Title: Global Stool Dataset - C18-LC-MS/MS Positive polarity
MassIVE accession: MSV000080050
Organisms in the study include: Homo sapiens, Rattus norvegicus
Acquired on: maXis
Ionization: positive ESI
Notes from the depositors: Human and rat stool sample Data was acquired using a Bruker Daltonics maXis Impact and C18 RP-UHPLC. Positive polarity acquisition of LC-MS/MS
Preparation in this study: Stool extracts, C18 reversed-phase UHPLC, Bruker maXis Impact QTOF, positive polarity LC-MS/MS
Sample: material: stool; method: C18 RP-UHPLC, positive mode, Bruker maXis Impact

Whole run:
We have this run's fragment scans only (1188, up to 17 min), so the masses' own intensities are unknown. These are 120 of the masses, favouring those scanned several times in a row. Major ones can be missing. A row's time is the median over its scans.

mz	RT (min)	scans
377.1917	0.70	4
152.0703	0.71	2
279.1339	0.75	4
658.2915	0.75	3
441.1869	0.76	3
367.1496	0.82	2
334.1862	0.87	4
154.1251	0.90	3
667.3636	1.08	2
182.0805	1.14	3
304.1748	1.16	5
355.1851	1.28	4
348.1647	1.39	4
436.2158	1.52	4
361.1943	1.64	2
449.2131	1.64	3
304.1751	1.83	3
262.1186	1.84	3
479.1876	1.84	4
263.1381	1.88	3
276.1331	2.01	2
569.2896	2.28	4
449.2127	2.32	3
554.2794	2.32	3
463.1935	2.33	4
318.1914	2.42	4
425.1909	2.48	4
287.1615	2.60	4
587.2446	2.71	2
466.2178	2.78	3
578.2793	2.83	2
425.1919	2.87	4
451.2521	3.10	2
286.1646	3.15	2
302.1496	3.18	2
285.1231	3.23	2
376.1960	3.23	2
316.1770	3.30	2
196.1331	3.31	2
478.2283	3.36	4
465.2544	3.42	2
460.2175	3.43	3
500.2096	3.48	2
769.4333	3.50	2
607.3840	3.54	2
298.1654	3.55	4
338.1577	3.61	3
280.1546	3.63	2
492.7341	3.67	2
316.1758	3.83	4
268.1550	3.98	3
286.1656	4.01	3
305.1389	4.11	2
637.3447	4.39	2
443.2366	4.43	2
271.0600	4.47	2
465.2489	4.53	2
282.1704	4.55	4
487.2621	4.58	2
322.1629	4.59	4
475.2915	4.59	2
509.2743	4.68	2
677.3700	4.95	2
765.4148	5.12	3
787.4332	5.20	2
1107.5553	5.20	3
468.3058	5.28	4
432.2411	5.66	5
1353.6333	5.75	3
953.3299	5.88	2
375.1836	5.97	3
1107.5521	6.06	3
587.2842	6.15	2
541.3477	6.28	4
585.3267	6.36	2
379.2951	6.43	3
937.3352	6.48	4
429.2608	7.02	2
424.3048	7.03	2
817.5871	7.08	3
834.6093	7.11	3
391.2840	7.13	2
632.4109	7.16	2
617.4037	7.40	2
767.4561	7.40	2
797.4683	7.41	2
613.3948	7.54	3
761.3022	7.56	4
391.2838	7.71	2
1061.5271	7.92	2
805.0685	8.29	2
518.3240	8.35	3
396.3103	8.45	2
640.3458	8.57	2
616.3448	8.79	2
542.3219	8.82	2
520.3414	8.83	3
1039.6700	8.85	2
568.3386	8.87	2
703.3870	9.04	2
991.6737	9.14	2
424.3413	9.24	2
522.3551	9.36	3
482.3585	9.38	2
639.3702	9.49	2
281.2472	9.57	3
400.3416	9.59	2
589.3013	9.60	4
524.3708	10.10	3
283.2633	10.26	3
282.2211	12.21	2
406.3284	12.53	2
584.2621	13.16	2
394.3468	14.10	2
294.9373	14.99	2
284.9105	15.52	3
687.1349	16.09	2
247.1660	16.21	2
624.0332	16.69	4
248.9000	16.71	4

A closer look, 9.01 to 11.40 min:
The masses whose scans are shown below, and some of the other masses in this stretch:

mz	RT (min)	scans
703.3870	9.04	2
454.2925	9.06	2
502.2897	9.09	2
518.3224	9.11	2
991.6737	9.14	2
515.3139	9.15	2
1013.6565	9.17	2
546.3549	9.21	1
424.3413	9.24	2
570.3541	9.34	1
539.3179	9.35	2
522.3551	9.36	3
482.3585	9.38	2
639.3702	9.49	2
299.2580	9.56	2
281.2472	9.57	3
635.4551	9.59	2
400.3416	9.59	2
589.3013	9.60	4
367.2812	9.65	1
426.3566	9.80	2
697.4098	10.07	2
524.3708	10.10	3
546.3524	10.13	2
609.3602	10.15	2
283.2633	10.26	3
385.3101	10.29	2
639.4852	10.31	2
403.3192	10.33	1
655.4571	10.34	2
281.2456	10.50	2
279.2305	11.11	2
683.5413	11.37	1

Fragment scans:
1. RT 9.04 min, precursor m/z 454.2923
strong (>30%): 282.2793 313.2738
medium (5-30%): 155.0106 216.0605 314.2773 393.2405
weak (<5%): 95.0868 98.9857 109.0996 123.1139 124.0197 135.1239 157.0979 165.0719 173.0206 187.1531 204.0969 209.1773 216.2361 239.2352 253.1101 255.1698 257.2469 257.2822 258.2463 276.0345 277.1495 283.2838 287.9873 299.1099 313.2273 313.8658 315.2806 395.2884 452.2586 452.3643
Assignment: lysophosphatidylethanolamine; LPE 16:0; C21H44NO7P; [M+H]+.
Peak formulas, by exact mass: 393.2405: C19H38O6P+; 313.2738: C19H37O3+; 282.2793: C18H36NO+; 257.2469: C16H33O2+; 155.0106: C3H8O5P+

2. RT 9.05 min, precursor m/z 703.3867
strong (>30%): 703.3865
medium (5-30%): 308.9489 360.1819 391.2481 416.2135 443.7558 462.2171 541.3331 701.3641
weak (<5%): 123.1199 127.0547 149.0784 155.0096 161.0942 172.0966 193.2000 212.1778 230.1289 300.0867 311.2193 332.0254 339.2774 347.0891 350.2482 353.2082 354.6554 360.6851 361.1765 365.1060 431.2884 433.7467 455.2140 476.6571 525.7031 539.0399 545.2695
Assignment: Losses from the precursor: C6H10O5 to 541.3331. By mass alone: 172.0966 C8H14NO3+, 127.0547 C10H7+.

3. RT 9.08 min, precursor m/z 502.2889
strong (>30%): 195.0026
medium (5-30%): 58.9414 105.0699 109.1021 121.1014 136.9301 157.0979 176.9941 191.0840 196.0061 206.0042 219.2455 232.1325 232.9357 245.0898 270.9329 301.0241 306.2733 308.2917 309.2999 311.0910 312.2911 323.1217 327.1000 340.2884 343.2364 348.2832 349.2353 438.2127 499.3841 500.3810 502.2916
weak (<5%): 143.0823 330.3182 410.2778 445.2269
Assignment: Best ion formula, uncertain: C23H46NNaO7P+. Estimated probability 0.72. Class: Glycerophospholipids.
Structure candidates for C23H46NO7P [M+Na]+, most likely first: GP-NAE 18:1, CCCCCCCCC=CCCCCCCCC(=O)NCCOP(=O)(O)OCC(O)CO (0.30); not listed (0.70)
Peak formulas, by exact mass: 502.2916: C23H46NNaO7P+ precursor; 410.2778: C21H42NNaO3P+; 343.2364: C17H37NaO3P+; 323.1217: C11H25NaO7P+; 308.2917: C18H39NNaO+; 245.0898: C9H19NaO4P+; 232.1325: C14H18NO2+; 195.0026: C3H9NaO6P+; 191.0840: C15H11+; 121.1014: C9H13+; 105.0699: C8H9+

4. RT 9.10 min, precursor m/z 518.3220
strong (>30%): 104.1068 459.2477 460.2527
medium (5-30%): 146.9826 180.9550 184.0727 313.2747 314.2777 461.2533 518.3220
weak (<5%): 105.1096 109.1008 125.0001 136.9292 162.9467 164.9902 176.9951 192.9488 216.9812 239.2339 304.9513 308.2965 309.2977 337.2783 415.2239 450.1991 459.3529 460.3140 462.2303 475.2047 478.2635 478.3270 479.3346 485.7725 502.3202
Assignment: Lipid LPC 16:0 (C24H50NO7P, [M+Na]+); chains and positions are not fixed. Estimated probability 0.94.
Peak formulas, by exact mass: 518.3220: C24H50NNaO7P+ precursor; 459.2477: C21H41NaO7P+; 313.2747: C19H37O3+; 104.1068: C5H14NO+

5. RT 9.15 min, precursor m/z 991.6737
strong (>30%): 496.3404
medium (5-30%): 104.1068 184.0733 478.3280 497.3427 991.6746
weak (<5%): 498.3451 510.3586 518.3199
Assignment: Elutes with scan 4, and the two masses fit one molecule, C24H50NO7P, as [M+Na]+ there and [2M+H]+ here. The ion is then C48H101N2O14P2+.
Peak formulas, by exact mass: 991.6746: C48H101N2O14P2+ precursor; 184.0733: C5H15NO4P+; 104.1068: C5H14NO+

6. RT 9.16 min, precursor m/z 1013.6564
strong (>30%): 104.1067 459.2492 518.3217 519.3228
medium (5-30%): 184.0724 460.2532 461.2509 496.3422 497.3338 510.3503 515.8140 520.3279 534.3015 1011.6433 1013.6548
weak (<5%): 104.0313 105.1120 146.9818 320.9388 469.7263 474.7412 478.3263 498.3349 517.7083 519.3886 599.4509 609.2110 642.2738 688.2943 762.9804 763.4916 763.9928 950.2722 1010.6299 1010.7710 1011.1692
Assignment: Appears at about the same time as scan 4, and together they fit one molecule, C24H50NO7P, as [M+Na]+ there and [2M+Na]+ here. So this ion is probably C48H100N2NaO14P2+.
Peak formulas, by exact mass: 1013.6548: C48H100N2NaO14P2+ precursor; 104.1067: C5H14NO+

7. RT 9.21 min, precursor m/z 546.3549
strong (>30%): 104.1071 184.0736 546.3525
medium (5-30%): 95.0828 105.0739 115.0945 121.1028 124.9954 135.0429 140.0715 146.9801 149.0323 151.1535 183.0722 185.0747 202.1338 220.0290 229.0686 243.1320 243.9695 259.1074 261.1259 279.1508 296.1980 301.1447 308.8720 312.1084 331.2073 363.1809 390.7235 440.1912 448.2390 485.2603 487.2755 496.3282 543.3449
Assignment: Ion C28H53NO7P+, likely [M+H]+ of C28H52NO7P; structure open. Estimated probability 0.78. Class: Glycerophospholipids.
Peak formulas, by exact mass: 546.3525: C28H53NO7P+ precursor; 296.1980: C13H31NO4P+; 261.1259: C19H17O+; 259.1074: C12H20O4P+; 184.0736: C5H15NO4P+; 135.0429: C8H7O2+; 104.1071: C5H14NO+

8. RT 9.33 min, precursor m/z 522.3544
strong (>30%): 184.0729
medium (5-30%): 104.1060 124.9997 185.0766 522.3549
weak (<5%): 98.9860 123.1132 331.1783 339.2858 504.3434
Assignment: Level 3: LPC 18:1 | C26H52NO7P | [M+H]+. Double-bond position and branching are not determined.
Peak formulas, by exact mass: 522.3549: C26H53NO7P+ precursor; 184.0729: C5H15NO4P+; 124.9997: C2H6O4P+; 104.1060: C5H14NO+

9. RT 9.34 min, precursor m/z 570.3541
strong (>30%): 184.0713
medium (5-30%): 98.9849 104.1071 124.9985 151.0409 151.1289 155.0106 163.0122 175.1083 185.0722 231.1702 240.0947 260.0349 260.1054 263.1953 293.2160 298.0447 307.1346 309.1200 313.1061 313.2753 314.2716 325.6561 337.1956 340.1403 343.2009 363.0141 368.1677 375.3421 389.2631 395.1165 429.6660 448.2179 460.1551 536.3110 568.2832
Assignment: Level 3: LPC 22:5 | C30H52NO7P | [M+H]+. Double-bond position and branching are not determined.
Peak formulas, by exact mass: 536.3110: C29H47NO6P+; 343.2009: C18H32O4P+; 155.0106: C3H8O5P+; 104.1071: C5H14NO+; 98.9849: H4O4P+

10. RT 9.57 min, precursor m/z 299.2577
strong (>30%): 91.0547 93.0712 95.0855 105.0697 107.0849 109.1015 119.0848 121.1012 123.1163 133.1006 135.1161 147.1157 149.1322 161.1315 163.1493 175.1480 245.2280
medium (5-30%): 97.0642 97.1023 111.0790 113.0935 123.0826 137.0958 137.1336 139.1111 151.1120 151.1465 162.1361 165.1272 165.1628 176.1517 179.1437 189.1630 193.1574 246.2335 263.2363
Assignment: The ion is C18H35O3+. Estimated probability 1.00.
Peak formulas, by exact mass: 263.2363: C18H31O+; 165.1628: C12H21+; 161.1315: C12H17+; 151.1120: C10H15O+; 149.1322: C11H17+; 147.1157: C11H15+; 139.1111: C9H15O+; 137.0958: C9H13O+; 135.1161: C10H15+; 133.1006: C10H13+; 123.1163: C9H15+; 121.1012: C9H13+; 119.0848: C9H11+; 109.1015: C8H13+; 107.0849: C8H11+; 105.0697: C8H9+; 97.0642: C6H9O+; 95.0855: C7H11+; 91.0547: C7H7+

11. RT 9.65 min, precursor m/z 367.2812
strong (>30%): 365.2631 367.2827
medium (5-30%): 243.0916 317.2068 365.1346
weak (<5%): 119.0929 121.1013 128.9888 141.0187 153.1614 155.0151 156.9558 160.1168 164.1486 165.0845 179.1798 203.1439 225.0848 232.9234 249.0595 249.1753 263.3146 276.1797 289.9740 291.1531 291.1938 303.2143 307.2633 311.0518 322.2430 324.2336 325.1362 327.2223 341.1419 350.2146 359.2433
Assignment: By mass alone: 141.0187 C6H5O4+, 121.1013 C9H13+.

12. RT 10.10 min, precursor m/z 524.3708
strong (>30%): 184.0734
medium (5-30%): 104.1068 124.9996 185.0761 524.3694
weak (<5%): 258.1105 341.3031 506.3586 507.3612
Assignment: Lipid: LPC 18:0 (C26H54NO7P, [M+H]+).
Peak formulas, by exact mass: 524.3694: C26H55NO7P+ precursor; 506.3586: C26H53NO6P+; 341.3031: C21H41O3+; 184.0734: C5H15NO4P+; 124.9996: C2H6O4P+; 104.1068: C5H14NO+

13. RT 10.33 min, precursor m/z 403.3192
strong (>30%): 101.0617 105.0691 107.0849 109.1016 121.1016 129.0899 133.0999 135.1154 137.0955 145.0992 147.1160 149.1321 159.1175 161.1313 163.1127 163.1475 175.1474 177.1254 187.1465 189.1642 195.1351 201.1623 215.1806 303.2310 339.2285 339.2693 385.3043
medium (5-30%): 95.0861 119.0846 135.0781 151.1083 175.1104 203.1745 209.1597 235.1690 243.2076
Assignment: The ion is C26H43O3+. Estimated probability 0.99. Class: Steroids and steroid derivatives.
Peak formulas, by exact mass: 303.2310: C20H31O2+; 235.1690: C15H23O2+; 201.1623: C15H21+; 189.1642: C14H21+; 175.1474: C13H19+; 175.1104: C12H15O+; 163.1475: C12H19+; 161.1313: C12H17+; 149.1321: C11H17+; 147.1160: C11H15+; 137.0955: C9H13O+; 133.0999: C10H13+; 129.0899: C7H13O2+; 121.1016: C9H13+; 119.0846: C9H11+; 109.1016: C8H13+; 107.0849: C8H11+; 105.0691: C8H9+; 95.0861: C7H11+

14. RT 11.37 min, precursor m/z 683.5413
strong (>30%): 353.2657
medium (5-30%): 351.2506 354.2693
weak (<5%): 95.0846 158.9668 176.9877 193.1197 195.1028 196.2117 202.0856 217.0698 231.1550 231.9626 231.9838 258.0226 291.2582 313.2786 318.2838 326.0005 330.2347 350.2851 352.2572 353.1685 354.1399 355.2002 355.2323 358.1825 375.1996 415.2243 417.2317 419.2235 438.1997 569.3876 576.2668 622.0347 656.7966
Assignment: Best ion formula, uncertain: C38H76NaO8+. The call may need more than this one scan. Estimated probability 0.57.

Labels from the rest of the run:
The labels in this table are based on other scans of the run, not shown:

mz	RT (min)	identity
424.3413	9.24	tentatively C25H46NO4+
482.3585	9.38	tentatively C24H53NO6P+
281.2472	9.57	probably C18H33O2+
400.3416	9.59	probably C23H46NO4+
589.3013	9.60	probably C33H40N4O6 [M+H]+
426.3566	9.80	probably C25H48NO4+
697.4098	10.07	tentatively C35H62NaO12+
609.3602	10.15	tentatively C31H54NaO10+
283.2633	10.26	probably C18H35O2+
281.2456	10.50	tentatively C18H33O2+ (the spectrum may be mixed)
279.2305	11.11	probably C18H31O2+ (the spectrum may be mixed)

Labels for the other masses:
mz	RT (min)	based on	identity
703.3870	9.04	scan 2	no label
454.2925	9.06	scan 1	LPE 16:0, C21H44NO7P [M+H]+
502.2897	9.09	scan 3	tentatively C23H46NNaO7P+
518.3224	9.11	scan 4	LPC 16:0, C24H50NO7P [M+Na]+
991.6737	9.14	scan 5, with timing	probably [2M+H]+ of the molecule that gives 518.3224 (LPC 16:0)
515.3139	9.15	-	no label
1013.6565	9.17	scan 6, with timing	probably [2M+Na]+ of the molecule that gives 518.3224 (LPC 16:0)
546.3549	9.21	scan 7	probably C28H52NO7P [M+H]+
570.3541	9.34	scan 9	LPC 22:5, C30H52NO7P [M+H]+
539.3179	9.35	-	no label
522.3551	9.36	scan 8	LPC 18:1, C26H52NO7P [M+H]+
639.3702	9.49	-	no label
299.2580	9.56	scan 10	C18H35O3+
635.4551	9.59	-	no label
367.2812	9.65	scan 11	no label
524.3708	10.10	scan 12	LPC 18:0, C26H54NO7P [M+H]+
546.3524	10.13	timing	probably [M+Na]+ of the molecule that gives 524.3708 (LPC 18:0)
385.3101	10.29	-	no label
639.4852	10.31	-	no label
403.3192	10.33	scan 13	C26H43O3+
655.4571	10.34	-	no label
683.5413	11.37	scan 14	tentatively C38H76NaO8+

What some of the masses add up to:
- At 9.11 min, 3 masses probably come from one molecule, LPC 16:0 (C24H50NO7P): 518.3224 [M+Na]+, 991.6737 [2M+H]+ and 1013.6565 [2M+Na]+.
- At 10.10 min, 2 masses probably come from one molecule, LPC 18:0 (C26H54NO7P): 524.3708 [M+H]+ and 546.3524 [M+Na]+.